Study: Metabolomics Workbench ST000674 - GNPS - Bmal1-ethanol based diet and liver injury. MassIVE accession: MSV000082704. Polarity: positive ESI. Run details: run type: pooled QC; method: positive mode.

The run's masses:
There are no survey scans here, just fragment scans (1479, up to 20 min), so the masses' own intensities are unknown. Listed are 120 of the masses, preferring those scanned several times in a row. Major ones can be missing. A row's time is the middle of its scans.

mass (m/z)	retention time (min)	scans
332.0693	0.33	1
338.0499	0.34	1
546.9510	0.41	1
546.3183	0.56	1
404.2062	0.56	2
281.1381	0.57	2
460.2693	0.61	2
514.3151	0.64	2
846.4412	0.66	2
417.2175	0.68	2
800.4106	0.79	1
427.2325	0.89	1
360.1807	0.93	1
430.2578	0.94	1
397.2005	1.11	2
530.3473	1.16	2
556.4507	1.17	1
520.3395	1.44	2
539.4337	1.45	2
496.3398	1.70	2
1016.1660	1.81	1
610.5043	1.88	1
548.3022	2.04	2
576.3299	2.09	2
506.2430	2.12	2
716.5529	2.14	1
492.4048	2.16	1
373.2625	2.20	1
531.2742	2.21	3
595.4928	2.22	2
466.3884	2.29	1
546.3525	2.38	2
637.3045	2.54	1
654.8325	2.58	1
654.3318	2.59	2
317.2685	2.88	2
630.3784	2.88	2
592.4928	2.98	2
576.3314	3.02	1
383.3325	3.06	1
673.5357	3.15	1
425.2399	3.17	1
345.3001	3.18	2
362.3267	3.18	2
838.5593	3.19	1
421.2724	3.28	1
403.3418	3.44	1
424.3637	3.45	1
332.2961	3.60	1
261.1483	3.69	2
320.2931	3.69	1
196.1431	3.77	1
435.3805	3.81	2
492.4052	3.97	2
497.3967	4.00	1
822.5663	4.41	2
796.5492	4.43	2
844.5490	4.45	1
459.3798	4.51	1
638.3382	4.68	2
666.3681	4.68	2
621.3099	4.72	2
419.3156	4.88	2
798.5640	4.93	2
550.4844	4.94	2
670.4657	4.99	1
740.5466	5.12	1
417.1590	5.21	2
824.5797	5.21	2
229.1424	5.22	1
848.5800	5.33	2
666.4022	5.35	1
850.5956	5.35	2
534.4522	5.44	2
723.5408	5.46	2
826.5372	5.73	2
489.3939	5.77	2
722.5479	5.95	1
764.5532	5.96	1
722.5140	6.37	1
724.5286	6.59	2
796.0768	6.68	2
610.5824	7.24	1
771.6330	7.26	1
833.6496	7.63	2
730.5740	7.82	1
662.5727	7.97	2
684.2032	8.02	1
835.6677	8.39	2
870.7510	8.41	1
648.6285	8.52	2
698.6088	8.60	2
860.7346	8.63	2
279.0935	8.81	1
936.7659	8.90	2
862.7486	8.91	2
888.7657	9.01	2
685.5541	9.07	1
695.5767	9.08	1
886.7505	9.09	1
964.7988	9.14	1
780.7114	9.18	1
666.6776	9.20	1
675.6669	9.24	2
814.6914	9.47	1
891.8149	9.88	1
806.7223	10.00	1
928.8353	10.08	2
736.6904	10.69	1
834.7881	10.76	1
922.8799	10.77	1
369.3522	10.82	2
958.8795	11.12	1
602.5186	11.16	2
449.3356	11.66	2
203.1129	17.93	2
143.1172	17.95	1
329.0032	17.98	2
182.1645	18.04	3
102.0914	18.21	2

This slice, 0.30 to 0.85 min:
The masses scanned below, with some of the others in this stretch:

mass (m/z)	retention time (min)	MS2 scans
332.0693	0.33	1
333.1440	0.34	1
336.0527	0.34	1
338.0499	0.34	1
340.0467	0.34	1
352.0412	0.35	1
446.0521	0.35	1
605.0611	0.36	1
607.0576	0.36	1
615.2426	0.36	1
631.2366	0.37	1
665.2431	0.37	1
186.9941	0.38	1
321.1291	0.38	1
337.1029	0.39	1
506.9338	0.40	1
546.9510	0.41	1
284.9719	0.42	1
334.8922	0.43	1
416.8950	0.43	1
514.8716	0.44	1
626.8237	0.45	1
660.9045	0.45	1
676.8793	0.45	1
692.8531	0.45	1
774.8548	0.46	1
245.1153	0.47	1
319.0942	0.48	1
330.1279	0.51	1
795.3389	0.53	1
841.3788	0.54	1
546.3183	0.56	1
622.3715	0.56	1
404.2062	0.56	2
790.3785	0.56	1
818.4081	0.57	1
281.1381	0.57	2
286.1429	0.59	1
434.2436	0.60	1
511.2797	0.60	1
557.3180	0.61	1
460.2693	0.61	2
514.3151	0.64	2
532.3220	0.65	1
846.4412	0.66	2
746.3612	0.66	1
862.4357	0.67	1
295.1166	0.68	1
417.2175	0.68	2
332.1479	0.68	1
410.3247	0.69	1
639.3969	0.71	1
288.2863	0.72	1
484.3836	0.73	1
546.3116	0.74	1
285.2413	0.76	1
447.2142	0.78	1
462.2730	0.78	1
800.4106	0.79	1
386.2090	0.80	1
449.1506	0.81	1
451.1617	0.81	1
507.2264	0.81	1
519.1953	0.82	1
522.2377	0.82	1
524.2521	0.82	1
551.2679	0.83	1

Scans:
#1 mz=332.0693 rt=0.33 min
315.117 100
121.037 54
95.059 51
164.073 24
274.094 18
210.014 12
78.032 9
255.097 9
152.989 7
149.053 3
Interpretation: Ion formula C15H14N3O4S+; adduct and structure open.

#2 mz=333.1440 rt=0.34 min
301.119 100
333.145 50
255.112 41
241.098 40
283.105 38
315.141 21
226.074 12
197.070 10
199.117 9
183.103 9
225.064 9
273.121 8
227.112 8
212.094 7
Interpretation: Likely formula C17H20N2O5 ([M+H]+, ion C17H21N2O5+).
Assigned peaks: 333.145 C17H21N2O5+ precursor | 301.119 C16H17N2O4+ (CH4O lost) | 255.112 C15H15N2O2+ (C2H6O3 lost) | 241.098 C14H13N2O2+ (C3H8O3 lost) | 226.074 C13H10N2O2+• | 183.103 C10H15O3+

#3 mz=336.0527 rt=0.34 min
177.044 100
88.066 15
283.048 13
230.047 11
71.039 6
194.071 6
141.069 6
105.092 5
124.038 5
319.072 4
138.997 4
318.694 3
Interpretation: Likely metal adduct ion.

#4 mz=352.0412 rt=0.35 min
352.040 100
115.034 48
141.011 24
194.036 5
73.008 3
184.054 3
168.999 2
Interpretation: Neutral formula C14H13N3O4S2 ([M+H]+); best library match Meloxicam, SMILES c1ccc2c(c1)S(=O)(=O)N(C)C(C(=O)Nc1ncc(C)s1)=C2O. The spectrum does not separate it from Cc1cnc(NC(=O)C2C(=O)c3ccccc3S(=O)(=O)N2C)s1. Belongs to Benzothiazines.
Assigned peaks: 352.040 C14H14N3O4S2+ precursor | 184.054 C7H10N3OS+ | 168.999 C4H9O3S2+ | 115.034 C4H7N2S+

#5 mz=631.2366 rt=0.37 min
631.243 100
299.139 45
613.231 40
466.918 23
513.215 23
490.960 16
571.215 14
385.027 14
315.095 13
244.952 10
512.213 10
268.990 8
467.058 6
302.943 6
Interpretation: Losses from the precursor: C2H4O2 to 571.215. Formula: undetermined. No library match.

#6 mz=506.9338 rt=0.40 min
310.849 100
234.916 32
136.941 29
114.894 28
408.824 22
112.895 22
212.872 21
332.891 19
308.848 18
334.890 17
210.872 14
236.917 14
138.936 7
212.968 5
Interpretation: Likely inorganic or metal-containing ion.

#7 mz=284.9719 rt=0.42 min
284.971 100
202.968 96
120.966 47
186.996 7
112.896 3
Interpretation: Likely inorganic or metal-containing ion.

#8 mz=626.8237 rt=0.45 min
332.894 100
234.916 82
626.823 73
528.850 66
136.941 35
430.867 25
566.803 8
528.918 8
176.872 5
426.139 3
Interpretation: Likely inorganic or metal-containing ion.

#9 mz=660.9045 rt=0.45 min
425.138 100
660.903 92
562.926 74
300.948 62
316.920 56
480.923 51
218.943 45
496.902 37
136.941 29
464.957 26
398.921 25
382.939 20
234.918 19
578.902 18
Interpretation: Likely inorganic or metal-containing ion.

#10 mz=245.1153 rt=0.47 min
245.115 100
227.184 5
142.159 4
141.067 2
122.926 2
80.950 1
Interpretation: Tentative composition C13H18NaO3+.

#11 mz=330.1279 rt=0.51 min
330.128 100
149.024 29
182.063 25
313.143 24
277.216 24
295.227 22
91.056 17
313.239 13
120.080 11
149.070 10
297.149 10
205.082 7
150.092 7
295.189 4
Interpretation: Likely Ufiprazole, COc1ccc2nc(SCc3ncc(C)c(OC)c3C)[nH]c2c1 (C17H19N3O2S, [M+H]+).
Candidates for C17H19N3O2S [M+H]+, with the chance of each: Ufiprazole, COc1ccc2nc(SCc3ncc(C)c(OC)c3C)[nH]c2c1, p=89% | not listed, p=11%
Assigned peaks: 330.128 C17H20N3O2S+ precursor | 297.149 C17H19N3O2+• | 182.063 C9H12NOS+ | 150.092 C9H12NO+ | 149.070 C8H9N2O+ | 120.080 C8H10N+ | 91.056 C7H7+

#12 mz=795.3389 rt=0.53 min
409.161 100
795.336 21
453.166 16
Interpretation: Ion formula C44H52NaO12+; adduct and structure open.
Assigned peaks: 795.336 C44H52NaO12+ precursor | 453.166 C27H26NaO5+

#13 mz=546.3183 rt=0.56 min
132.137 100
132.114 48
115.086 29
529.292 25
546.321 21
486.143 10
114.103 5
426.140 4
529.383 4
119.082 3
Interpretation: Formula only (level 4): ion C24H45ClN7O5+; adduct uncertain.
Assigned peaks: 546.321 C24H45ClN7O5+ precursor | 529.292 C24H42ClN6O5+ (NH3 lost) | 132.114 C5H14N3O+ | 114.103 C5H12N3+

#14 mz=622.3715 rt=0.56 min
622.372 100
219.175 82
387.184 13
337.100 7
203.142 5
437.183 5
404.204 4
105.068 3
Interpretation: Tentative formulas, best first: C35H53NNaO7+ 0.11. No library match.

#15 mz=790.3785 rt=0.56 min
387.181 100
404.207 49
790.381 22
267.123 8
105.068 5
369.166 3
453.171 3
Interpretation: Ion formula C44H56NO12+; adduct and structure open. This ion alone may not settle the call.
Assigned peaks: 790.381 C44H56NO12+ precursor | 404.207 C22H30NO6+ | 387.181 C22H27O6+ | 267.123 C14H19O5+

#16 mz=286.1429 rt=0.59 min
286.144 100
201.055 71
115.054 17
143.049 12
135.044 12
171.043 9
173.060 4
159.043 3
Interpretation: [M+H]+ of Piperine (C17H19NO3); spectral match. O=C(C=CC=Cc1ccc2c(c1)OCO2)N1CCCCC1. (Alkaloids and derivatives).
Assigned peaks: 286.144 C17H20NO3+ precursor | 201.055 C12H9O3+ (C5H11N lost) | 173.060 C11H9O2+ | 143.049 C10H7O+ | 135.044 C8H7O2+ | 115.054 C9H7+

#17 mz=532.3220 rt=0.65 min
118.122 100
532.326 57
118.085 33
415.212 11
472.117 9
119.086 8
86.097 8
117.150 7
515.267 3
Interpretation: Small ions: 118.122 C6H16NO+, 86.097 C5H12N+. Formula: undetermined. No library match.

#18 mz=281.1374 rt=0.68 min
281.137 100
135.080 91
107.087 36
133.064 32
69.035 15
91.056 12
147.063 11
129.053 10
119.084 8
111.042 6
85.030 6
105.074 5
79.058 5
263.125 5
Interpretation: Ion formula C15H21O5+; adduct and structure open.
Assigned peaks: 281.137 C15H21O5+ precursor | 135.080 C9H11O+ | 133.064 C9H9O+ | 107.087 C8H11+ | 85.030 C4H5O2+

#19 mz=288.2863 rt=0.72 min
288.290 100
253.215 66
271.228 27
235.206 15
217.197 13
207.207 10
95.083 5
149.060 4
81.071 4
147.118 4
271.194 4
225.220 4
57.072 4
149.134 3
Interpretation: Small ions: 81.071 C6H9+. Formula: undetermined. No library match.

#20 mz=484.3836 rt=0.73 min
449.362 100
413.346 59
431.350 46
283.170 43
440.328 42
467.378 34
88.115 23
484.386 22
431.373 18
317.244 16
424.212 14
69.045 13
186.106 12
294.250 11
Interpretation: Small ions: 69.045 C3H5N2+. Formula: undetermined. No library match.

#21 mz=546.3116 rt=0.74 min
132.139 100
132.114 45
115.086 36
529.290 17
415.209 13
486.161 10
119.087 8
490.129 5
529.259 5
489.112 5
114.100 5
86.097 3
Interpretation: Small ions: 132.139 C7H18NO+, 132.114 C5H14N3O+, 115.086 C5H11N2O+. Formula: undetermined. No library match.

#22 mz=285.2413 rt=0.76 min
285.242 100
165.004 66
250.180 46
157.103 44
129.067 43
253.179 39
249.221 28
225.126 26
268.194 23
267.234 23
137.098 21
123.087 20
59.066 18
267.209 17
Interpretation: Losses from the precursor: 2 H2O to 249.221. Formula: undetermined. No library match.

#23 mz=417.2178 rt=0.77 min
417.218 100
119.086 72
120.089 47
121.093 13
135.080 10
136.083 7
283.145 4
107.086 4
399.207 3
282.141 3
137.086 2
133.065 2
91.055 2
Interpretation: Small ions: 119.086 C9H11+, 107.086 C8H11+. Formula: undetermined. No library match.

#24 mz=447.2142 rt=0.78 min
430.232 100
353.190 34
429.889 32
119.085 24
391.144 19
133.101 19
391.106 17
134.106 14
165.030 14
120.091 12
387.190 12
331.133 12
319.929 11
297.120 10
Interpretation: Small ions: 119.085 C9H11+. Formula: undetermined. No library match.

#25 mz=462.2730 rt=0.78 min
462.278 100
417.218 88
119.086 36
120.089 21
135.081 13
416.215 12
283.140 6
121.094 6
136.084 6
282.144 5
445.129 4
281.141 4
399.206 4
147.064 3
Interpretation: Losses from the precursor: C2H7N to 417.218. Small ions: 119.086 C9H11+. Formula: undetermined. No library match.

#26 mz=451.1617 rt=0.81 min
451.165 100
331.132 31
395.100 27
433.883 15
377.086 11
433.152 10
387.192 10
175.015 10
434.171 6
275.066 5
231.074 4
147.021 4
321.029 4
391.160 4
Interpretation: Losses from the precursor: H2O to 433.152, C4H8 to 395.100. Formula: undetermined. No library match.

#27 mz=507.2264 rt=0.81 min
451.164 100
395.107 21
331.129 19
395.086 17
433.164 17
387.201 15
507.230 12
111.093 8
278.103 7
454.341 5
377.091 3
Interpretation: Losses from the precursor: C4H8 to 451.164. Small ions: 111.093 C6H11N2+. Formula: undetermined. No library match.

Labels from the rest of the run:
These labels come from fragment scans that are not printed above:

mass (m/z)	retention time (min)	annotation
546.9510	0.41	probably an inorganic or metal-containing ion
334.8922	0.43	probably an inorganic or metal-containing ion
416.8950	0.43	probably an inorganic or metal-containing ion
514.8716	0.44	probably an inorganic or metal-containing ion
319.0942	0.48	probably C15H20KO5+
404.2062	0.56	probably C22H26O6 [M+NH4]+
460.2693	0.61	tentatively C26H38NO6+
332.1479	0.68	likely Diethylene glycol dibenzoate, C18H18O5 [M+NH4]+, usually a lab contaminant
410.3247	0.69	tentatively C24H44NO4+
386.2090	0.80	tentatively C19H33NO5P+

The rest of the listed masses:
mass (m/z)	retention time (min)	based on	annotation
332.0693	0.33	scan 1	probably C15H14N3O4S+
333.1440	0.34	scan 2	probably C17H20N2O5 [M+H]+
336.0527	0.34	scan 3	probably a metal adduct ion
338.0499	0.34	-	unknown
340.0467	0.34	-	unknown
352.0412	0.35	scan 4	putatively Meloxicam or an isomer, C14H13N3O4S2 [M+H]+
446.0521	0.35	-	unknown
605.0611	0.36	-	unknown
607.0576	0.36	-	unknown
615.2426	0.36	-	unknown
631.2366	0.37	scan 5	unknown
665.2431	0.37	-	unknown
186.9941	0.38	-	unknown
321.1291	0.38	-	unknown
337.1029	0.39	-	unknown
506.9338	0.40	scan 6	probably an inorganic or metal-containing ion
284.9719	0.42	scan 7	probably an inorganic or metal-containing ion
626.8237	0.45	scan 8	probably an inorganic or metal-containing ion
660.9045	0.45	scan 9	probably an inorganic or metal-containing ion
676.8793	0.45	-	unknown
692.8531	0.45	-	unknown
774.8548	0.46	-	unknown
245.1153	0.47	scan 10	tentatively C13H18NaO3+
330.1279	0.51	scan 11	likely Ufiprazole, C17H19N3O2S [M+H]+
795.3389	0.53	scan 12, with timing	probably [2M+Na]+ of the molecule that gives 404.2062 (C22H26O6)
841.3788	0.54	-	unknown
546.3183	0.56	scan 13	C24H45ClN7O5+
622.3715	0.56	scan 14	unknown
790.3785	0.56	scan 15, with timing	probably [2M+NH4]+ of the molecule that gives 404.2062 (C22H26O6)
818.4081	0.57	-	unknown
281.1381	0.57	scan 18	C15H21O5+
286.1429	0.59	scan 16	putatively Piperine, C17H19NO3 [M+H]+
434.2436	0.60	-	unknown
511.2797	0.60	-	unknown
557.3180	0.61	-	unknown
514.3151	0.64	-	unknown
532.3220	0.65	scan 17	unknown
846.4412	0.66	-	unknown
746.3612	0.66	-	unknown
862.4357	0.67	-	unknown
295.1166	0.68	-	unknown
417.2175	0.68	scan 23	unknown
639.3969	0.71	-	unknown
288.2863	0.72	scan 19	unknown
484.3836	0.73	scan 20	unknown
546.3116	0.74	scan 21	unknown
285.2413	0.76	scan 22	unknown
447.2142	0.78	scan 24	unknown
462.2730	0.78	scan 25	unknown
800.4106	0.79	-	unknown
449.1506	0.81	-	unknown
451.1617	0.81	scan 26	unknown
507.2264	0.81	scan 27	unknown
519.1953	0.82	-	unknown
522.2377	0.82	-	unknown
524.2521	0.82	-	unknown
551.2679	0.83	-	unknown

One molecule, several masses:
- At 0.56 min, 3 masses probably come from one molecule, C22H26O6: 404.2062 [M+NH4]+, 795.3389 [2M+Na]+ and 790.3785 [2M+NH4]+.